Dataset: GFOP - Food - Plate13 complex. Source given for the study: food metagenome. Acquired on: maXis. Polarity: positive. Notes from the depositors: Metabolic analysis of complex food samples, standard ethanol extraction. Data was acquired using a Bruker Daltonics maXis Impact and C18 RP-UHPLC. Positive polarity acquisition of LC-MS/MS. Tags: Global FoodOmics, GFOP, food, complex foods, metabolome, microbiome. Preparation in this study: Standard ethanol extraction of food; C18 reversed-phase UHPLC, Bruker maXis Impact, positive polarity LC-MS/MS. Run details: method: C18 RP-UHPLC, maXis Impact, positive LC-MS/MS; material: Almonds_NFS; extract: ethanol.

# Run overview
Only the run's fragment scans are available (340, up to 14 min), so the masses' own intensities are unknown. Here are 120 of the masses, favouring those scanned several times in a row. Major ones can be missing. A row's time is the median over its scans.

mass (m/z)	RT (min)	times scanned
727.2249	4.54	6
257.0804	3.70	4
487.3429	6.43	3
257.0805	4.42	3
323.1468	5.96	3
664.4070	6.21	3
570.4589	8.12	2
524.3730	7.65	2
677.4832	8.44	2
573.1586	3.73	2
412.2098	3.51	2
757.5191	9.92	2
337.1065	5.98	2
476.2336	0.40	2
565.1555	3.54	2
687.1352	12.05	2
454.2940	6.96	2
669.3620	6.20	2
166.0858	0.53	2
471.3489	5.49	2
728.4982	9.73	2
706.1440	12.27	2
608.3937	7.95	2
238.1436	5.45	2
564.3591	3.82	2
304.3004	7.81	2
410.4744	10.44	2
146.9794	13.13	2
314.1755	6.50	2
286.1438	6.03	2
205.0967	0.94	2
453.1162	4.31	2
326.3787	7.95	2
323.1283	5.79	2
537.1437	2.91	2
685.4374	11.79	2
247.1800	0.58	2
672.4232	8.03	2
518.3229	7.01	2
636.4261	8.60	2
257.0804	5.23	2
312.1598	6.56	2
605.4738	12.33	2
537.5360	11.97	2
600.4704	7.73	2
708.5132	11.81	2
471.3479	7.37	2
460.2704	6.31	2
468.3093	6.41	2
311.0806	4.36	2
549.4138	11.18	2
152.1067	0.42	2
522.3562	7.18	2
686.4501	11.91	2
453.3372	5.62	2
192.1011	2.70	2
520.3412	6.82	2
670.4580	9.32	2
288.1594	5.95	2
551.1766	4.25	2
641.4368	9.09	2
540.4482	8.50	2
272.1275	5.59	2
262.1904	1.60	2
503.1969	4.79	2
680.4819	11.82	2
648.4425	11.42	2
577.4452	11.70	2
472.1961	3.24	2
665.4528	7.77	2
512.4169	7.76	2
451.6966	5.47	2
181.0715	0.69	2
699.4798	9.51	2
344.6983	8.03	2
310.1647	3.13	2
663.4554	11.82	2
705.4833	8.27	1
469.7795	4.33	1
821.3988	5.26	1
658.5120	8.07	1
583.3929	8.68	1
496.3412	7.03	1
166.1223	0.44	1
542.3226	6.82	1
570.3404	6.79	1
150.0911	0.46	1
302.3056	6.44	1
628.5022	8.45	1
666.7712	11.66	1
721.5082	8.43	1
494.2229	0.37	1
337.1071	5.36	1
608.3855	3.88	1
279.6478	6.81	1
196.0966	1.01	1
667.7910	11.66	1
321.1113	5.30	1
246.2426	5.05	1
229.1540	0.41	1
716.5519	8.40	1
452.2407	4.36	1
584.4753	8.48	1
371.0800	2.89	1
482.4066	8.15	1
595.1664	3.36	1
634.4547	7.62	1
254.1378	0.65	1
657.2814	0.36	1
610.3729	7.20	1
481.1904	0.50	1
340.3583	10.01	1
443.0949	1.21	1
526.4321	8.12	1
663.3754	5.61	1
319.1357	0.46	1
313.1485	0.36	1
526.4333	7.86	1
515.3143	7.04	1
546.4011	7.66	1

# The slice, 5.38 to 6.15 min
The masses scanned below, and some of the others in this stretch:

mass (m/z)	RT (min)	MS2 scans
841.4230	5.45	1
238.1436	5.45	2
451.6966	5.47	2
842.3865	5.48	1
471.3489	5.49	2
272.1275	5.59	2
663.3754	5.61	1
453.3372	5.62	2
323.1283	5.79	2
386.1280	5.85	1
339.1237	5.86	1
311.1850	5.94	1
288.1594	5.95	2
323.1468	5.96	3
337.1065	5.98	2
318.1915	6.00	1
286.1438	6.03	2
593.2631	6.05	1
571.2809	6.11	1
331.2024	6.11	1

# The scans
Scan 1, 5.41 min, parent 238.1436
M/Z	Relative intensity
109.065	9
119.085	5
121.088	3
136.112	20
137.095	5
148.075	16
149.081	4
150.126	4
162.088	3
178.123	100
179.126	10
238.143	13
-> C13H20NO3+; most likely C13H19NO3 as [M+H]+. No structure assigned.
Assigned peaks:
- 238.143 C13H20NO3+ precursor
- 178.123 C11H16NO+ (loss of C2H4O2)
- 150.126 C10H16N+ (loss of C3H4O3)
- 148.075 C9H10NO+ (loss of C4H10O2)
- 137.095 C9H13O+
- 136.112 C9H14N+
- 119.085 C9H11+
- 109.065 C7H9O+

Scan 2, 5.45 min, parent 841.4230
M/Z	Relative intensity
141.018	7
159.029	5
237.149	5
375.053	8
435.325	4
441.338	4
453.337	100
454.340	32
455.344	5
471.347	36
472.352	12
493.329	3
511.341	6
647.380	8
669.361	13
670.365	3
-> C42H65O17+; most likely C42H64O17 as [M+H]+. No structure assigned.
Assigned peaks:
- 511.341 C32H47O5+
- 471.347 C30H47O4+
- 453.337 C30H45O3+
- 441.338 C29H45O3+
- 375.053 C14H15O12+
- 237.149 C14H21O3+
- 159.029 C6H7O5+
- 141.018 C6H5O4+

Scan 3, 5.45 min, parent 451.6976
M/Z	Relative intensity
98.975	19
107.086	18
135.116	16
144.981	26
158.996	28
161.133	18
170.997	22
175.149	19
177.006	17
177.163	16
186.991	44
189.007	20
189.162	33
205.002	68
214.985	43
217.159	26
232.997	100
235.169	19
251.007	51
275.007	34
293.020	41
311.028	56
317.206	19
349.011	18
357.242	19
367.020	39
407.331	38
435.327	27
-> By mass alone: 161.133 C12H17+, 107.086 C8H11+.

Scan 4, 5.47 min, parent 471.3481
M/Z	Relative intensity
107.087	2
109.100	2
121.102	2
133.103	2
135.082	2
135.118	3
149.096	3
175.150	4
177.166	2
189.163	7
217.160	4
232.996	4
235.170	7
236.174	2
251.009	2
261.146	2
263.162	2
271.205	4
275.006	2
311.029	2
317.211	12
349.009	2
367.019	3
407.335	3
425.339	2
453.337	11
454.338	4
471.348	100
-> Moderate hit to enoxolone, C12=CC(=O)C3C4(C)CCC(O)C(C)(C)C4CCC3(C)C1(C)CCC1(C)CCC(C)(C(=O)O)CC21; C30H46O4 as [M+H]+. The formula is firmer than the structure. Ambiguous: CC1(C(=O)O)CCC2(C)CCC3(C)C(=C2C1)CC(=O)C1C2(C)CCC(O)C(C)(C)C2CCC13C fits too.
Assigned peaks:
- 471.348 C30H47O4+ precursor
- 453.337 C30H45O3+ (loss of H2O)
- 425.339 C29H45O2+ (loss of CH2O2)
- 317.211 C20H29O3+
- 271.205 C19H27O+
- 263.162 C16H23O3+
- 235.170 C15H23O2+
- 217.160 C15H21O+
- 189.163 C14H21+
- 149.096 C10H13O+
- 135.118 C10H15+
- 121.102 C9H13+
- 109.100 C8H13+

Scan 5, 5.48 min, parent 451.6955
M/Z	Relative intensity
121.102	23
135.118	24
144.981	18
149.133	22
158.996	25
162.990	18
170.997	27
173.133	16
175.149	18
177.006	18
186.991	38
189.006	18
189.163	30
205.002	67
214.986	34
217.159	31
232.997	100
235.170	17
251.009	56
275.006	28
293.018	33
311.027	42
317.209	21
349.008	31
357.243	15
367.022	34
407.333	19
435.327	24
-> By mass alone: 173.133 C13H17+, 149.133 C11H17+, 135.118 C10H15+, 121.102 C9H13+.

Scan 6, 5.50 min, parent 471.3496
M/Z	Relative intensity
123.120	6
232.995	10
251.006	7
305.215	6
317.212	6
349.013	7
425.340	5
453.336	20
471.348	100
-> C30H47O4+; most likely C30H46O4 as [M+H]+. No structure assigned.

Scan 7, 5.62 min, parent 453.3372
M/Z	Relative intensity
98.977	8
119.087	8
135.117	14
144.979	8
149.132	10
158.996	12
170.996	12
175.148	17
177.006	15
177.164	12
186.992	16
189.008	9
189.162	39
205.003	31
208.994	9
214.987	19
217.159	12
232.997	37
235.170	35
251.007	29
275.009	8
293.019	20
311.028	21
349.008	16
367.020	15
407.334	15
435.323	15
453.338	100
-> C30H45O3+; most likely C30H44O3 as [M+H]+. No structure assigned.

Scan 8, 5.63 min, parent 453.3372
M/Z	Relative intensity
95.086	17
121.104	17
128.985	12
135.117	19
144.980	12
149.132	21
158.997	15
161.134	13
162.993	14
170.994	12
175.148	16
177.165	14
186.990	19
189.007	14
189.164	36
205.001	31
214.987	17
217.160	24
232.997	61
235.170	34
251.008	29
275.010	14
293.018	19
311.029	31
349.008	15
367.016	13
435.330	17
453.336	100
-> C30H45O3+; most likely C30H44O3 as [M+H]+. No structure assigned. Some main peaks are unassigned, so the spectrum may be mixed.

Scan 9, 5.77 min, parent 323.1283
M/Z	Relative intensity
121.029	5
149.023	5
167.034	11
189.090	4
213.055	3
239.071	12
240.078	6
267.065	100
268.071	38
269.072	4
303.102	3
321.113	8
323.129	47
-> Formula C20H18O4, ion [M+H]+. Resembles Licoflavone A (CC(C)=CCc1cc2c(=O)cc(-c3ccc(O)cc3)oc2cc1O) but not peak for peak; possibly an isomer.
Assigned peaks:
- 323.129 C20H19O4+ precursor
- 267.065 C16H11O4+ (loss of C4H8)
- 239.071 C15H11O3+ (loss of C5H8O)
- 167.034 C8H7O4+
- 149.023 C8H5O3+
- 121.029 C7H5O2+

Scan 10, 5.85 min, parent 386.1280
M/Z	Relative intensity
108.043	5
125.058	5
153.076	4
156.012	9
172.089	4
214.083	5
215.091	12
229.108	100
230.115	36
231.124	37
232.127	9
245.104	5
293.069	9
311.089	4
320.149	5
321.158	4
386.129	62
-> C18H20N5O3S+; most likely C18H19N5O3S as [M+H]+. No structure assigned.
Assigned peaks:
- 386.129 C18H20N5O3S+ precursor
- 320.149 C18H18N5O+ (loss of H2O2S)
- 245.104 C12H13N4O2+
- 231.124 C12H15N4O+
- 229.108 C12H13N4O+
- 215.091 C11H11N4O+
- 156.012 C6H6NO2S+
Candidates for C18H19N5O3S [M+H]+, with the chance of each:
- Nc1ccc(S(=O)(=O)Nc2nc3ccccc3nc2N2CCOCC2)cc1 0.11
- not listed 0.89

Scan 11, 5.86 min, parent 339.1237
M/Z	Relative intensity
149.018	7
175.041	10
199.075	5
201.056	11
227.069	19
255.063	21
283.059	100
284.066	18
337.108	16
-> Ion formula C20H19O5+; adduct and structure open.
Assigned peaks:
- 283.059 C16H11O5+ (loss of C4H8)
- 255.063 C15H11O4+ (loss of C5H8O)
- 227.069 C14H11O3+
- 199.075 C13H11O2+

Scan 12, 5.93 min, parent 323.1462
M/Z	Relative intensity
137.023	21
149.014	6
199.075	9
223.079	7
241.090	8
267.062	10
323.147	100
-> Best ion formula, uncertain: C15H24NaO6+. A better scan would help confirm this.
Assigned peaks:
- 323.147 C15H24NaO6+ precursor
- 199.075 C13H11O2+
- 137.023 C7H5O3+

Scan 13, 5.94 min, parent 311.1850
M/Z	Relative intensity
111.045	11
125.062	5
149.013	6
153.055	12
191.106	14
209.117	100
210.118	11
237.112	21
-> C17H27O5+; most likely C17H26O5 as [M+H]+. No structure assigned.
Assigned peaks:
- 237.112 C13H17O4+ (loss of C4H10O)
- 209.117 C12H17O3+
- 191.106 C12H15O2+
- 153.055 C8H9O3+
- 111.045 C6H7O2+

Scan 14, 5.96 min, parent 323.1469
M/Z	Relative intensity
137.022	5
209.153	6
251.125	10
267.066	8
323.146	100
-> C15H24NaO6+; most likely C15H24O6 as [M+Na]+. No structure assigned. A better scan would help confirm this.
Assigned peaks:
- 323.146 C15H24NaO6+ precursor
- 209.153 C13H21O2+
Candidates for C15H24O6 [M+Na]+, with the chance of each:
- 2-[2-(2-prop-2-enoyloxypropoxy)propoxy]propyl prop-2-enoate, C=CC(=O)OCC(C)OCC(C)OCC(C)OC(=O)C=C 0.10
- C=CC(=O)OC(C)COCC(C)OCC(C)OC(=O)C=C 0.03
- not listed 0.87

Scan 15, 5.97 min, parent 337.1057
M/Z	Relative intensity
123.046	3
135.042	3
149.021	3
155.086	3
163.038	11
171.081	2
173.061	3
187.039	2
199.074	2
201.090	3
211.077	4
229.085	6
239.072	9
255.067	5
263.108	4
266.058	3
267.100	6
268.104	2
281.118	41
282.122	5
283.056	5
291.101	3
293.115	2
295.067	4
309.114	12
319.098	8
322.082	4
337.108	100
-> Ion formula C20H17O5+; adduct and structure open.
Assigned peaks:
- 337.108 C20H17O5+ precursor
- 319.098 C20H15O4+ (loss of H2O)
- 309.114 C19H17O4+ (loss of CO)
- 293.115 C19H17O3+ (loss of CO2)
- 291.101 C19H15O3+ (loss of CH2O2)
- 281.118 C18H17O3+ (loss of C2O2)
- 267.100 C17H15O3+ (loss of C3H2O2)
- 263.108 C18H15O2+ (loss of C2H2O3)
- 255.067 C15H11O4+ (loss of C5H6O)
- 239.072 C15H11O3+ (loss of C5H6O2)
- 229.085 C14H13O3+
- 211.077 C14H11O2+
- 201.090 C13H13O2+
- 199.074 C13H11O2+
- 187.039 C11H7O3+
- 171.081 C12H11O+
- 163.038 C9H7O3+
- 155.086 C12H11+

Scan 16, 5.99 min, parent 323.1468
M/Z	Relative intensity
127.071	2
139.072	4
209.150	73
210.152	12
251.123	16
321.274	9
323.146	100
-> C15H24NaO6+; most likely C15H24O6 as [M+Na]+. No structure assigned. A better scan would help confirm this.
Assigned peaks:
- 323.146 C15H24NaO6+ precursor
- 251.123 C12H20NaO4+ (loss of C3H4O2)
- 209.150 C11H22NaO2+
- 139.072 C6H12NaO2+

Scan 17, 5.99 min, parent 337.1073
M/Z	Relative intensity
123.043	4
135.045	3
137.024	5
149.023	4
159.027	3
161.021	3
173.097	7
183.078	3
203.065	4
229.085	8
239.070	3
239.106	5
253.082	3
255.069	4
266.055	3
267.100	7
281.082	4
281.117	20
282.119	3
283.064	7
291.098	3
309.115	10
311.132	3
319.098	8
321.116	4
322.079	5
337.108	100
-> C20H17O5+; most likely C20H16O5 as [M+H]+. No structure assigned.
Assigned peaks:
- 337.108 C20H17O5+ precursor
- 319.098 C20H15O4+ (loss of H2O)
- 281.117 C18H17O3+ (loss of C2O2)
- 281.082 C17H13O4+ (loss of C3H4O)
- 267.100 C17H15O3+ (loss of C3H2O2)
- 239.106 C16H15O2+ (loss of C4H2O3)
- 239.070 C15H11O3+ (loss of C5H6O2)
- 229.085 C14H13O3+
- 173.097 C12H13O+
- 149.023 C8H5O3+
- 137.024 C7H5O3+
- 135.045 C8H7O2+
- 123.043 C7H7O2+

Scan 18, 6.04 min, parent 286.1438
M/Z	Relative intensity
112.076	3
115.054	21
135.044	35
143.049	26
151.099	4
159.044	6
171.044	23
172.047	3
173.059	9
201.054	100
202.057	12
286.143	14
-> Level 2: Piperine | C17H19NO3 | [M+H]+ | O=C(C=CC=Cc1ccc2c(c1)OCO2)N1CCCCC1 Regioisomers cannot be ruled out by MS2.
Assigned peaks:
- 286.143 C17H20NO3+ precursor
- 201.054 C12H9O3+ (piece *C(=O)C=CC=Cc1ccc2c(c1)OCO2)
- 173.059 C11H9O2+ (piece *C=CC=Cc1ccc2c(c1)OCO2)
- 171.044 C11H7O2+
- 159.044 C10H7O2+
- 143.049 C10H7O+
- 135.044 C8H7O2+
- 115.054 C9H7+
- 112.076 C6H10NO+ (piece *C(=O)N1CCCCC1)

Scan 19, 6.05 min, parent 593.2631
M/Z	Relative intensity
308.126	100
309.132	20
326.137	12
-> Comes out with scan 18, and together they fit one molecule, C17H19NO3, as [M+H]+ there and [2M+Na]+ here. That would make the ion C34H38N2NaO6+.

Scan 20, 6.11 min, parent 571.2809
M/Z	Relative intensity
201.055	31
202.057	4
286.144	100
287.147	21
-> Appears at about the same time as scan 18, and together they fit one molecule, C17H19NO3, as [M+H]+ there and [2M+H]+ here. The ion is then C34H39N2O6+.
Assigned peaks:
- 286.144 C17H20NO3+
- 201.055 C12H9O3+

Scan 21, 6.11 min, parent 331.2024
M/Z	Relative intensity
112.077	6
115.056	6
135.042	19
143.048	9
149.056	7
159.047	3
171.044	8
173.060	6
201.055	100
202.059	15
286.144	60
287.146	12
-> C19H27N2O3+; most likely C19H26N2O3 as [M+H]+. No structure assigned.
Assigned peaks:
- 286.144 C17H20NO3+ (loss of C2H7N)
- 201.055 C12H9O3+
- 173.060 C11H9O2+
- 171.044 C11H7O2+
- 112.077 C6H10NO+

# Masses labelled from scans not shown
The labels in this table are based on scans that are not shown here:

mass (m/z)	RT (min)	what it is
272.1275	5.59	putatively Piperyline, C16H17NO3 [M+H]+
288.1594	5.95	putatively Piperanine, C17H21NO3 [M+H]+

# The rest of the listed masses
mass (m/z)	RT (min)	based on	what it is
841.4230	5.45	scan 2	probably C42H64O17 [M+H]+
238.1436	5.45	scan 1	probably C13H19NO3 [M+H]+
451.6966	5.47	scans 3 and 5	unassigned
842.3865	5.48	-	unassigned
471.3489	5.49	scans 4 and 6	tentatively enoxolone or an isomer, C30H46O4 [M+H]+
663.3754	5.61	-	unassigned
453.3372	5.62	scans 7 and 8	probably C30H44O3 [M+H]+
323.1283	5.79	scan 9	tentatively Licoflavone A or an isomer, C20H18O4 [M+H]+
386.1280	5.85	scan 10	probably C18H19N5O3S [M+H]+
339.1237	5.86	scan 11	C20H19O5+
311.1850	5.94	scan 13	probably C17H26O5 [M+H]+
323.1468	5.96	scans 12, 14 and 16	probably C15H24O6 [M+Na]+
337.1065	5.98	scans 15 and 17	probably C20H16O5 [M+H]+
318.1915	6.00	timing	probably [M+NH4]+ of the molecule that gives 323.1468 (C15H24O6)
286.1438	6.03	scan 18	putatively Piperine, C17H19NO3 [M+H]+
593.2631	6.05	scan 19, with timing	probably [2M+Na]+ of the molecule that gives 286.1438 (putatively Piperine)
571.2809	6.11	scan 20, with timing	probably [2M+H]+ of the molecule that gives 286.1438 (putatively Piperine)
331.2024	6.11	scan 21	probably C19H26N2O3 [M+H]+

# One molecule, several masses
- At 5.96 min, 2 masses probably come from one molecule, C15H24O6: 323.1468 [M+Na]+ and 318.1915 [M+NH4]+.
- At 6.03 min, 3 masses probably come from one molecule, putatively Piperine (C17H19NO3): 286.1438 [M+H]+, 571.2809 [2M+H]+ and 593.2631 [2M+Na]+.